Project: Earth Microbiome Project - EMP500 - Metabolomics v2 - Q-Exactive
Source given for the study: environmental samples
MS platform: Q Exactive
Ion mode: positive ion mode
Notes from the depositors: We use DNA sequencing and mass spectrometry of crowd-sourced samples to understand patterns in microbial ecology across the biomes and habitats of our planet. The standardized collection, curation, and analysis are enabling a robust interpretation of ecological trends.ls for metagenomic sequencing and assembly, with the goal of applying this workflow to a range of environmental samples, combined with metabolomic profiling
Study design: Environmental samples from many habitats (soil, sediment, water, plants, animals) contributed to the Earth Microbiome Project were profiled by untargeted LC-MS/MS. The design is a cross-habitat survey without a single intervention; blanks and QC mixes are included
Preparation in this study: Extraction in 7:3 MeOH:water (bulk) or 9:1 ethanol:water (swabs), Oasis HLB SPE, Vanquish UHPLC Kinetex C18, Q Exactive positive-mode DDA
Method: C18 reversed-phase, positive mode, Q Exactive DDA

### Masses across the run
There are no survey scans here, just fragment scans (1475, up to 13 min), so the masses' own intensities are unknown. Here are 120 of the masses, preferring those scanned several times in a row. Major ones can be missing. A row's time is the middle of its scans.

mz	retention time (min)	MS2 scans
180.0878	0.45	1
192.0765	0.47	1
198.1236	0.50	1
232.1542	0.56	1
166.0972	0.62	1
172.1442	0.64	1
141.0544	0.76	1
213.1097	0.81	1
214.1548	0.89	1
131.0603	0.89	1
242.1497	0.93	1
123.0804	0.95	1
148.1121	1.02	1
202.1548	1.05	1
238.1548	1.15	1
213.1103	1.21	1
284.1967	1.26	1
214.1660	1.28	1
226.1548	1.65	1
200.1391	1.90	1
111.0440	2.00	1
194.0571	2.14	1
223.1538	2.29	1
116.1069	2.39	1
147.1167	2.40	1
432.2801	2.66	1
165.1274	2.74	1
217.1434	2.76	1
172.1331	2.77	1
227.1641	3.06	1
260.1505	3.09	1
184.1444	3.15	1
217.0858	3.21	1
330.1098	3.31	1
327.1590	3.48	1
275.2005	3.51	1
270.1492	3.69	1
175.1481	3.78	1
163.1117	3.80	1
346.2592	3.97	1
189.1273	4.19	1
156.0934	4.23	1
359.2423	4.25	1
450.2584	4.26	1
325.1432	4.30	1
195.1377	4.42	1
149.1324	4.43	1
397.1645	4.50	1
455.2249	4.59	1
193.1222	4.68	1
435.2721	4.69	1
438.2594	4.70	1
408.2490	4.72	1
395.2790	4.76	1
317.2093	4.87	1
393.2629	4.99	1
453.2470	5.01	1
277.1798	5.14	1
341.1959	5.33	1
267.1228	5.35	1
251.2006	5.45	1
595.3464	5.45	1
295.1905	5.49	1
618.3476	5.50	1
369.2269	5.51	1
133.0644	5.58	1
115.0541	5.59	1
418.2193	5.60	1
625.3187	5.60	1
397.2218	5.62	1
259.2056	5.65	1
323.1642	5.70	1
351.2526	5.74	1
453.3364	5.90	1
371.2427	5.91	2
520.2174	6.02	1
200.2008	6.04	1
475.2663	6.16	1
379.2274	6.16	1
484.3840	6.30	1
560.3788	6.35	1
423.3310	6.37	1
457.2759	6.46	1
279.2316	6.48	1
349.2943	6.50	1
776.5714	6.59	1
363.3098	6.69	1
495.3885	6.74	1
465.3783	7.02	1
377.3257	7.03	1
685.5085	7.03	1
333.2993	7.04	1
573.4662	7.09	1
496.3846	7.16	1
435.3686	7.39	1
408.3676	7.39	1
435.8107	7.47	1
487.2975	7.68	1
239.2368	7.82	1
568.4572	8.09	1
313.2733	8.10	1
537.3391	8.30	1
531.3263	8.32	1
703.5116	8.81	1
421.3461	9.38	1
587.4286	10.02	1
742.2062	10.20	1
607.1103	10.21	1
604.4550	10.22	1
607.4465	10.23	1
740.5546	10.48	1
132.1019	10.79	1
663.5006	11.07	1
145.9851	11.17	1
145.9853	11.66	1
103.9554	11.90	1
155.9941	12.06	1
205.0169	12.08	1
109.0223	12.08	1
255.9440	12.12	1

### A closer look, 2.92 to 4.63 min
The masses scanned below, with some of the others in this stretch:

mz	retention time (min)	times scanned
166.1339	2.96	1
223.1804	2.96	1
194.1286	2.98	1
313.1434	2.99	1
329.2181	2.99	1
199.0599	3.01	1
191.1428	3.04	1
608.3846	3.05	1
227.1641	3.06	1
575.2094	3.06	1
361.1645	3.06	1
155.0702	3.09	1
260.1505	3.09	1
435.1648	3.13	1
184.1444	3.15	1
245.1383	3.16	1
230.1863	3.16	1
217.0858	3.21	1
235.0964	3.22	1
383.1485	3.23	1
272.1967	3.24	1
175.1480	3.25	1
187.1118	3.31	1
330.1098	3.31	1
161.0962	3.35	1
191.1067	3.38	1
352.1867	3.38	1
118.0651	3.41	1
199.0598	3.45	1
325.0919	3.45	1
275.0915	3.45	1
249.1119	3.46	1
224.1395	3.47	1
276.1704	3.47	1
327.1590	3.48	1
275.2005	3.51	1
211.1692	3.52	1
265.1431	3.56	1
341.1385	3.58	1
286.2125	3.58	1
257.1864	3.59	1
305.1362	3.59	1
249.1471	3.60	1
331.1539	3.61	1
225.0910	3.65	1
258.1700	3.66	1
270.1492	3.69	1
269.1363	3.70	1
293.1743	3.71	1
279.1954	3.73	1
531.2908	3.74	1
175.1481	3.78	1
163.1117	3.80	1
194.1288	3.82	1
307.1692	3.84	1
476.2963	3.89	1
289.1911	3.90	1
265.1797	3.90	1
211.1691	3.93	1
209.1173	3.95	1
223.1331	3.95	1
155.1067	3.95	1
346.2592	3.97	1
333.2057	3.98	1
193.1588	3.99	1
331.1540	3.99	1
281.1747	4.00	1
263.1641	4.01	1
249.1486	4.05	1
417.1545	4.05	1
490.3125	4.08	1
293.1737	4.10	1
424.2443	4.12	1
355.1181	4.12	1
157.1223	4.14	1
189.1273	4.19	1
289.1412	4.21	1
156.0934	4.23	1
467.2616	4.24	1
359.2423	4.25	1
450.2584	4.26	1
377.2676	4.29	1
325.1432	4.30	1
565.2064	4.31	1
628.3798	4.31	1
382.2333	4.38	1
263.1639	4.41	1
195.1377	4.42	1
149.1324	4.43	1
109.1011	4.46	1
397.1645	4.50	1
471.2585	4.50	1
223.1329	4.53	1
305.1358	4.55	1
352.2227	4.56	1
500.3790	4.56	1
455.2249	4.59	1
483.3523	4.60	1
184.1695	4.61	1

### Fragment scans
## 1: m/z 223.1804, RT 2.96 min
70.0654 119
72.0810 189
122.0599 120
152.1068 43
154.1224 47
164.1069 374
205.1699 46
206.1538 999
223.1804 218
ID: Fragment formulas: 206.1538 C13H20NO+, 164.1069 C10H14NO+, 72.0810 C4H10N+. Likely formula C13H22N2O ([M+H]+, ion C13H23N2O+).

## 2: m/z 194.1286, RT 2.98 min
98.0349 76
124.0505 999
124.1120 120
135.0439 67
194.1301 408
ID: Assigned product ions: 124.1120 C8H14N+, 124.0505 C5H6N3O+. The ion is C10H16N3O+.

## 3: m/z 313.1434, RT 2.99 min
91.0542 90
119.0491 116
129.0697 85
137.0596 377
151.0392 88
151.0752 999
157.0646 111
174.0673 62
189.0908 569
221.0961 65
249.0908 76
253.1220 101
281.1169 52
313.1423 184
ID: Assigned ions: 189.0908 C12H13O2+, 151.0752 C9H11O2+. Level 3: related to the [M+H-H2O]+ ion of 1-(4-hydroxy-3-methoxyphenyl)-6-methoxy-2,3-dimethyl-3,4-dihydro-1H-naphthalene-2,7-diol, COc1cc(C2c3cc(O)c(OC)cc3CC(C)C2(C)O)ccc1O, with -CH2 (-14.0157 Da). Ion formula C19H21O4+. The scaffold is a hypothesis.

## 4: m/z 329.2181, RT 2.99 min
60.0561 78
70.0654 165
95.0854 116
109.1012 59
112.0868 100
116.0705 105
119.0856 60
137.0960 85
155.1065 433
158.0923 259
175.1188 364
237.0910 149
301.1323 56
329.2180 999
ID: Likely formula C15H28N4O4 ([M+H]+, ion C15H29N4O4+). Class: Carboxylic acids and derivatives.

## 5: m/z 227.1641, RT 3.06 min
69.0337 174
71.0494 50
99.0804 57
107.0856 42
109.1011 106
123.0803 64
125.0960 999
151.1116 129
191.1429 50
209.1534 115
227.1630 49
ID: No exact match. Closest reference: 10-Hydroxydecanoic acid, O=C(O)CCCCCCCCCO ([M+H-H2O]+ 171.1380), shifted by +56.0262 (+C3H4O). Ion formula C13H23O3+. The link is tentative.

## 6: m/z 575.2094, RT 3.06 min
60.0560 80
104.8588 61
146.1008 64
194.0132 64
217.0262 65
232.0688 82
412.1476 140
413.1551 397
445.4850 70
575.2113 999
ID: Tentative composition C27H36NaO12+.

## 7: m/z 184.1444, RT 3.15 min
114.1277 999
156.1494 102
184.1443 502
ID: Fragments: 156.1494 C8H18N3+, 114.1277 C7H16N+. Likely formula C9H17N3O ([M+H]+, ion C9H18N3O+).
Candidates for C9H17N3O [M+H]+, with the chance of each:
- 2-amino-4-hexyl-1,4-dihydroimidazol-5-one, CCCCCCC1N=C(N)NC1=O, p=0.48
- something else, p=0.52

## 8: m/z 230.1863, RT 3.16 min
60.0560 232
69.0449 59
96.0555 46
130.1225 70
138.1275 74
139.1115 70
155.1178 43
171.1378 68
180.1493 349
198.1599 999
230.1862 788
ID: Likely formula C11H23N3O2 ([M+H]+, ion C11H24N3O2+).

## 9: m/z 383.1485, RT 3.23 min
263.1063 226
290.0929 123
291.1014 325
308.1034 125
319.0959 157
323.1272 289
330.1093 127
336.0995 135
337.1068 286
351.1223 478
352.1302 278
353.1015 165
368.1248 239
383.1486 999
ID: The ion is C22H23O6+.

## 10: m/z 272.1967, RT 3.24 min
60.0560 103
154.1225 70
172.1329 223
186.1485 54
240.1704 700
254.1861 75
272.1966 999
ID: Peaks explained: 254.1861 C13H24N3O2+, 240.1704 C12H22N3O2+, 186.1485 C10H20NO2+, 172.1329 C9H18NO2+, 154.1225 C9H16NO+. Likely formula C13H25N3O3 ([M+H]+, ion C13H26N3O3+).

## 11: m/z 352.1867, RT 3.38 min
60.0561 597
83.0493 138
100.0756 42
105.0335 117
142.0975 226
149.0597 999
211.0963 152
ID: Tentative composition C17H26N3O5+. Class: Benzene and substituted derivatives.

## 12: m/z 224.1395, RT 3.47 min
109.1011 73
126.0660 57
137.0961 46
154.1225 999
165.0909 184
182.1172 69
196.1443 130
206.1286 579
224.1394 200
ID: Assigned ions: 206.1286 C11H16N3O+, 196.1443 C10H18N3O+, 165.0909 C10H13O2+, 154.1225 C9H16NO+. Likely formula C11H17N3O2 ([M+H]+, ion C11H18N3O2+).

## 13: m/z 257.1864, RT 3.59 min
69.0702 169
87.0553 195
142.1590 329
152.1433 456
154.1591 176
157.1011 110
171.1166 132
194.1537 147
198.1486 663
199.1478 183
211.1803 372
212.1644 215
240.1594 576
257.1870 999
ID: Likely formula C13H24N2O3 ([M+H]+, ion C13H25N2O3+). Class: Carboxylic acids and derivatives.
Candidates for C13H24N2O3 [M+H]+, with the chance of each:
- C=CCCCCCCCNC(CC(N)=O)C(=O)O (in silico), p=0.09
- CC(C)=CCCC(C)CNC(CC(N)=O)C(=O)O, p=0.08
- something else, p=0.83

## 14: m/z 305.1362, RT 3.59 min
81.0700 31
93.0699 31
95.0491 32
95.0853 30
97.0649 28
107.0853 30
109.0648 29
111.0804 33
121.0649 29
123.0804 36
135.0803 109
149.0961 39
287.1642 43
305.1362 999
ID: Fragment formulas: 149.0961 C10H13O+, 135.0803 C9H11O+, 123.0804 C8H11O+, 111.0804 C7H11O+, 95.0491 C6H7O+, 81.0700 C6H9+. Likely formula C15H22O5 ([M+Na]+, ion C15H22NaO5+).
Candidates for C15H22O5 [M+Na]+, with the chance of each:
- artemisinin, CC1CCC2C(C)C(=O)OC3OC4(C)CCC1C32OO4, p=0.08
- Scirpentriol, CC1=CC2OC3C(O)C(O)C(C)(C2(CO)CC1)C31CO1, p=0.03
- CC(C=CC1(O)C2(C)COC1(C)CC(O)C2)=CC(=O)O, p=0.03
- something else, p=0.86

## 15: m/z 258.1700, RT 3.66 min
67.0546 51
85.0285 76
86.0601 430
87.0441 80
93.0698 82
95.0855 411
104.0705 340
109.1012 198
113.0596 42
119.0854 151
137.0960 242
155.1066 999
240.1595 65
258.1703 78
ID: Fragments: 155.1066 C9H15O2+, 137.0960 C9H13O+, 109.1012 C8H13+, 104.0705 C4H10NO2+, 95.0855 C7H11+, 86.0601 C4H8NO+. Likely formula C13H23NO4 ([M+H]+, ion C13H24NO4+).

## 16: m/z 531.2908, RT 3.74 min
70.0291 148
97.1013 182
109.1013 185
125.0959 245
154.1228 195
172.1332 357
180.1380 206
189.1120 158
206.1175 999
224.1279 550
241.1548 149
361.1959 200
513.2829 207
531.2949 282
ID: Fragments: 361.1959 C16H29N2O7+, 224.1279 C12H18NO3+, 206.1175 C12H16NO2+, 180.1380 C11H18NO+, 172.1332 C9H18NO2+, 125.0959 C8H13O+. Likely formula C25H42N2O10 ([M+H]+, ion C25H43N2O10+). Class: Carboxylic acids and derivatives.

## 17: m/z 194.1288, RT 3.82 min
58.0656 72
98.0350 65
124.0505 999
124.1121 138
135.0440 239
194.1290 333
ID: The ion is C10H16N3O+.

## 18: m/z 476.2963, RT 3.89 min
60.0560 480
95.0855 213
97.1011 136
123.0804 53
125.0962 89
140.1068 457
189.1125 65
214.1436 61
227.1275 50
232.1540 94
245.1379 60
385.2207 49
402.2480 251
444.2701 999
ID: Peaks explained: 444.2701 C21H38N3O7+, 140.1068 C8H14NO+. Likely formula C22H41N3O8 ([M+H]+, ion C22H42N3O8+).

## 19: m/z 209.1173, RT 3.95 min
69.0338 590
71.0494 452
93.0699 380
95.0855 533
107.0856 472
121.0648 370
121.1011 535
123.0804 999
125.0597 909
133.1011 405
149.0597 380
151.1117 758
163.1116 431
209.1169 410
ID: The ion is C12H17O3+.

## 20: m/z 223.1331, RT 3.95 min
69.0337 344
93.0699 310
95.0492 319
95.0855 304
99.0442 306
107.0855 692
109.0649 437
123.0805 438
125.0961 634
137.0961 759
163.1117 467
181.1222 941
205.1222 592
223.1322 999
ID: The ion is C13H19O3+.

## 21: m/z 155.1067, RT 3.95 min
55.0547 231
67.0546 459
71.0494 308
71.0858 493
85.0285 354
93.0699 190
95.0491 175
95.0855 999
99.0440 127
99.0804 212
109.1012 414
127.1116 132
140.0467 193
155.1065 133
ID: Peaks explained: 109.1012 C8H13+, 95.0855 C7H11+, 71.0858 C5H11+, 67.0546 C5H7+. The ion is C9H15O2+.

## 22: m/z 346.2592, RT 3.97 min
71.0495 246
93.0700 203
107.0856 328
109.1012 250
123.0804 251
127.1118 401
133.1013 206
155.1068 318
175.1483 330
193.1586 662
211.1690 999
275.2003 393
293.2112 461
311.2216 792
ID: Assigned ions: 311.2216 C18H31O4+, 293.2112 C18H29O3+, 211.1690 C13H23O2+, 127.1118 C8H15O+. Likely formula C18H32O5 ([M+NH4]+, ion C18H36NO5+).

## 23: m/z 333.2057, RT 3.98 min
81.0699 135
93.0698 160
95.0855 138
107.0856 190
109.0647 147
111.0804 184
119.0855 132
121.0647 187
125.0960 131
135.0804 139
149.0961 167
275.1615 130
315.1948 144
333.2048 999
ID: The ion is C20H29O4+.

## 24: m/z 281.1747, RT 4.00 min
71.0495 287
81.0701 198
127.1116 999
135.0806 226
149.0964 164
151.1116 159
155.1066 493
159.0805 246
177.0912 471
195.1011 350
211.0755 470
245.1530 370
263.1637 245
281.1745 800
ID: The ion is C16H25O4+.

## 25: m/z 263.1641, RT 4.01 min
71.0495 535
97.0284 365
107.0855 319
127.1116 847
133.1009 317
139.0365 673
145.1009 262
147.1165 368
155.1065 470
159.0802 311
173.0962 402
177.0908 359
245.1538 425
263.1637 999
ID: Fragment formulas: 127.1116 C8H15O+, 71.0495 C4H7O+. The ion is C16H23O3+.

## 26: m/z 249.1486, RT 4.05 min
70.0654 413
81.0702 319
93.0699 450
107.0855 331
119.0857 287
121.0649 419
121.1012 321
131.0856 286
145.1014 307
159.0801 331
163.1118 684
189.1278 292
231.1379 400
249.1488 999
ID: Losses from the precursor: H2O to 231.1379, C2H4O2 to 189.1278. Low-mass fragments fit 163.1118 C11H15O+, 121.0649 C8H9O+, 107.0855 C8H11+, 93.0699 C7H9+, 70.0654 C4H8N+.

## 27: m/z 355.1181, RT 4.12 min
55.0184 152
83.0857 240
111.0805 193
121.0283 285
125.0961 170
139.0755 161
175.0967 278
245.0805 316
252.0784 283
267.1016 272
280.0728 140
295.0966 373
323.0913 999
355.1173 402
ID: Losses from the precursor: CH4O to 323.0913, C2H4O2 to 295.0966. Likely formula C20H18O6 ([M+H]+, ion C20H19O6+).

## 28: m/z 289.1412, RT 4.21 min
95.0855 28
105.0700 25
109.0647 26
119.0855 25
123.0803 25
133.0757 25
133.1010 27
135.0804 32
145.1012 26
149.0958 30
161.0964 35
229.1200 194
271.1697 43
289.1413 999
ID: Assigned ions: 229.1200 C13H18NaO2+, 161.0964 C11H13O+, 149.0958 C10H13O+, 135.0804 C9H11O+. Likely formula C15H22O4 ([M+Na]+, ion C15H22NaO4+).

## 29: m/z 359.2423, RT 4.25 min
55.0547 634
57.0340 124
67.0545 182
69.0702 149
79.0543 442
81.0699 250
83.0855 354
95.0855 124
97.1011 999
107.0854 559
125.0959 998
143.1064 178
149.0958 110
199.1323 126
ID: Assigned product ions: 125.0959 C8H13O+, 107.0854 C8H11+, 97.1011 C7H13+, 83.0855 C6H11+, 79.0543 C6H7+, 55.0547 C4H7+. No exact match. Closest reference: Bonactin, CCC(O)CC1CCC(C(C)C(=O)OC(C)CC2CCC(C(C)C(=O)O)O2)O1 ([M+H]+ 401.2534), shifted by -42.0106 (-C2H2O). Formula C19H34O6, [M+H]+. The link is tentative.

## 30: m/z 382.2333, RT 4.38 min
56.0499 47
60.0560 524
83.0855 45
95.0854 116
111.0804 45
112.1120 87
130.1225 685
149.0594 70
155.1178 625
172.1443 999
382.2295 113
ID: Fragment formulas: 172.1443 C8H18N3O+, 155.1178 C8H15N2O+, 149.0594 C9H9O2+, 130.1225 C7H16NO+, 112.1120 C7H14N+, 95.0854 C7H11+. C19H32N3O5+ fits the precursor's mass; [M+H]+ of C19H31N3O5. Structure not assigned.

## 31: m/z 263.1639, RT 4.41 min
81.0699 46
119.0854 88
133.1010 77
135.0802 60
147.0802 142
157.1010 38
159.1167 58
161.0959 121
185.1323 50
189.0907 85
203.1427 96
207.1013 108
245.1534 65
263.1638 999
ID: Fragments: 161.0959 C11H13O+, 147.0802 C10H11O+. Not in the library, but it fragments like Terrecyclic Acid (C=C1C(=O)CC2C3CCC(C(=O)O)C12CC3(C)C) offset by +14.0157 = +CH2. Ion C16H23O3+, neutral C16H22O3. Treat the relationship as a lead only.

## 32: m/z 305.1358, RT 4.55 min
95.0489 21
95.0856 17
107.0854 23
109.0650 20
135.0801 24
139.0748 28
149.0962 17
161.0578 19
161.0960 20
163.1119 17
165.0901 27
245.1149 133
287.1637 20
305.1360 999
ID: Assigned ions: 245.1149 C13H18NaO3+, 165.0901 C10H13O2+, 139.0748 C8H11O2+, 135.0801 C9H11O+, 107.0854 C8H11+, 95.0489 C6H7O+. Likely formula C15H22O5 ([M+Na]+, ion C15H22NaO5+).

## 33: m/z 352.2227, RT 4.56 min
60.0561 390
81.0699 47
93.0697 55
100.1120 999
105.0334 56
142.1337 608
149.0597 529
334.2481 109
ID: Likely formula C18H29N3O4 ([M+H]+, ion C18H30N3O4+).

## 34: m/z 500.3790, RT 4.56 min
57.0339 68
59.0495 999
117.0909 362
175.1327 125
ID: Fragment formulas: 175.1327 C9H19O3+, 117.0909 C6H13O2+, 59.0495 C3H7O+. Likely PPG (8), CC(O)COC(C)COC(C)COC(C)COC(C)COC(C)COC(C)COC(C)CO (C24H50O9, [M+NH4]+). Class: Organooxygen compounds.
Candidates for C24H50O9 [M+NH4]+, with the chance of each:
- PPG (8), CC(O)COC(C)COC(C)COC(C)COC(C)COC(C)COC(C)COC(C)CO, p=0.72
- CC(O)COC(C)COC(C)COC(C)COCC(C)OCC(C)OCC(C)OCC(C)O, p=0.06
- something else, p=0.22

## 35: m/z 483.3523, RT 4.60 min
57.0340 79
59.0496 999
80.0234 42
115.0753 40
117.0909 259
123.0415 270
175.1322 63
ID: Elutes with scan 34, and together they fit one molecule, C24H50O9, as [M+NH4]+ there and [M+H]+ here. [M+H]+ of C24H50O9. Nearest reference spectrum PPG (8), CC(O)COC(C)COC(C)COC(C)COC(C)COC(C)COC(C)COC(C)CO; the fit is partial, so an isomer is as likely. (Organooxygen compounds)

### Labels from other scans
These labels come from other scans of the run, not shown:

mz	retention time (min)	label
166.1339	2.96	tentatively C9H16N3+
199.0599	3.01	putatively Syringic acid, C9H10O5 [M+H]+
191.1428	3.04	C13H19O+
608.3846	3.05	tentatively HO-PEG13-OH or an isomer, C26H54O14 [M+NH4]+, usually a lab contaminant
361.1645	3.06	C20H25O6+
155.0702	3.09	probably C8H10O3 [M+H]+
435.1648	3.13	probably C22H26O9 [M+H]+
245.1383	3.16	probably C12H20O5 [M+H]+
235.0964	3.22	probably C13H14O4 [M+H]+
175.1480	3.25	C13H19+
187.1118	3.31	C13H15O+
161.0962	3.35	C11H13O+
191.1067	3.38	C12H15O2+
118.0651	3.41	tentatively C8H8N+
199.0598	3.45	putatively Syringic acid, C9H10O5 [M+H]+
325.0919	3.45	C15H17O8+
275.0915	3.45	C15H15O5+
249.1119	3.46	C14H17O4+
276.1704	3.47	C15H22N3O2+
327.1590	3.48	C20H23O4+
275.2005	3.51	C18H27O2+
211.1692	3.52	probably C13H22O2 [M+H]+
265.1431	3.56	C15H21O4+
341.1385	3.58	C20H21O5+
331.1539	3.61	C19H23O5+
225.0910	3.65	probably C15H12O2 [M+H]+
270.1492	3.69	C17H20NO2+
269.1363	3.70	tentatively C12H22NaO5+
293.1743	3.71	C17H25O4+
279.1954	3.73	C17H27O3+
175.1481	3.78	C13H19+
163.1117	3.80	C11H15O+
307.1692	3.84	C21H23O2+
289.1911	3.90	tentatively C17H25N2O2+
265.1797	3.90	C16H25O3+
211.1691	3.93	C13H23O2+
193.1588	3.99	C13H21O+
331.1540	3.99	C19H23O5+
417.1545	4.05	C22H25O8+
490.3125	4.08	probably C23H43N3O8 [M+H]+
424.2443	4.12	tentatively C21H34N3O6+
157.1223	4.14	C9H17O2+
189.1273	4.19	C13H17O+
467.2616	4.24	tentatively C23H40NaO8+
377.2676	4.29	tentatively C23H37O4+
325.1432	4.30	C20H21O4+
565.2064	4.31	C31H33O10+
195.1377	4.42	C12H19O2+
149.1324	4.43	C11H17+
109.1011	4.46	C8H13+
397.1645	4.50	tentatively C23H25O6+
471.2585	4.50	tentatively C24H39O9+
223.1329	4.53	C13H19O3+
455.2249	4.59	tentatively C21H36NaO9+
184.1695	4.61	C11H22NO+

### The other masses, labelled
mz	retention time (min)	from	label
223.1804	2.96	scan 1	probably C13H22N2O [M+H]+
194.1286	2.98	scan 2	C10H16N3O+
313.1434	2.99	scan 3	C19H21O4+
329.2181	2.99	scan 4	probably C15H28N4O4 [M+H]+
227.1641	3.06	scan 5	C13H23O3+
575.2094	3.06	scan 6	tentatively C27H36NaO12+
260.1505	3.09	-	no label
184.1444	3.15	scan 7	probably C9H17N3O [M+H]+
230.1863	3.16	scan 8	probably C11H23N3O2 [M+H]+
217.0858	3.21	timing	probably [M+H-H2O]+ of the molecule that gives 235.0964 (C13H14O4)
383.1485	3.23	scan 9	C22H23O6+
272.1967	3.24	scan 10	probably C13H25N3O3 [M+H]+
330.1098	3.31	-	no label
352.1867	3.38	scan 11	tentatively C17H26N3O5+
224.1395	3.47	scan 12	probably C11H17N3O2 [M+H]+
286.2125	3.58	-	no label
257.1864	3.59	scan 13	probably C13H24N2O3 [M+H]+
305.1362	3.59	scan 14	probably C15H22O5 [M+Na]+
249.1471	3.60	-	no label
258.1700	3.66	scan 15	probably C13H23NO4 [M+H]+
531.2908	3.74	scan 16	probably C25H42N2O10 [M+H]+
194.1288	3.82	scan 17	C10H16N3O+
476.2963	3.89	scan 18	probably C22H41N3O8 [M+H]+
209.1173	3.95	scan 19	C12H17O3+
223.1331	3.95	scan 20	C13H19O3+
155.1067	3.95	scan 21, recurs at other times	C9H15O2+ (perhaps background, or a peak's tail)
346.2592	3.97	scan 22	probably C18H32O5 [M+NH4]+
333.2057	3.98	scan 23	C20H29O4+
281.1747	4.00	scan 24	C16H25O4+
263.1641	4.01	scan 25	C16H23O3+
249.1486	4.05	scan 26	no label
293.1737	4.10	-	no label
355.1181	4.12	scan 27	probably C20H18O6 [M+H]+
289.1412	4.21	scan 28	probably C15H22O4 [M+Na]+
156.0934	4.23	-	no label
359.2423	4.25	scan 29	probably C19H34O6 [M+H]+
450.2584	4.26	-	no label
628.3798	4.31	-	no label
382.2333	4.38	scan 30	probably C19H31N3O5 [M+H]+
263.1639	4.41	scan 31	C16H23O3+
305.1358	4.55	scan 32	probably C15H22O5 [M+Na]+
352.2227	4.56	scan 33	probably C18H29N3O4 [M+H]+
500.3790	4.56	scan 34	likely PPG (8), C24H50O9 [M+NH4]+, usually a lab contaminant
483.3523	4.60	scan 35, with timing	probably [M+H]+ of the molecule that gives 500.3790 (likely PPG (8)), usually a lab contaminant

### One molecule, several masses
- At 3.22 min, 2 masses probably come from one molecule, C13H14O4: 235.0964 [M+H]+ and 217.0858 [M+H-H2O]+.
- At 4.56 min, 2 masses probably come from one molecule, likely PPG (8) (C24H50O9), usually a lab contaminant: 500.3790 [M+NH4]+ and 483.3523 [M+H]+.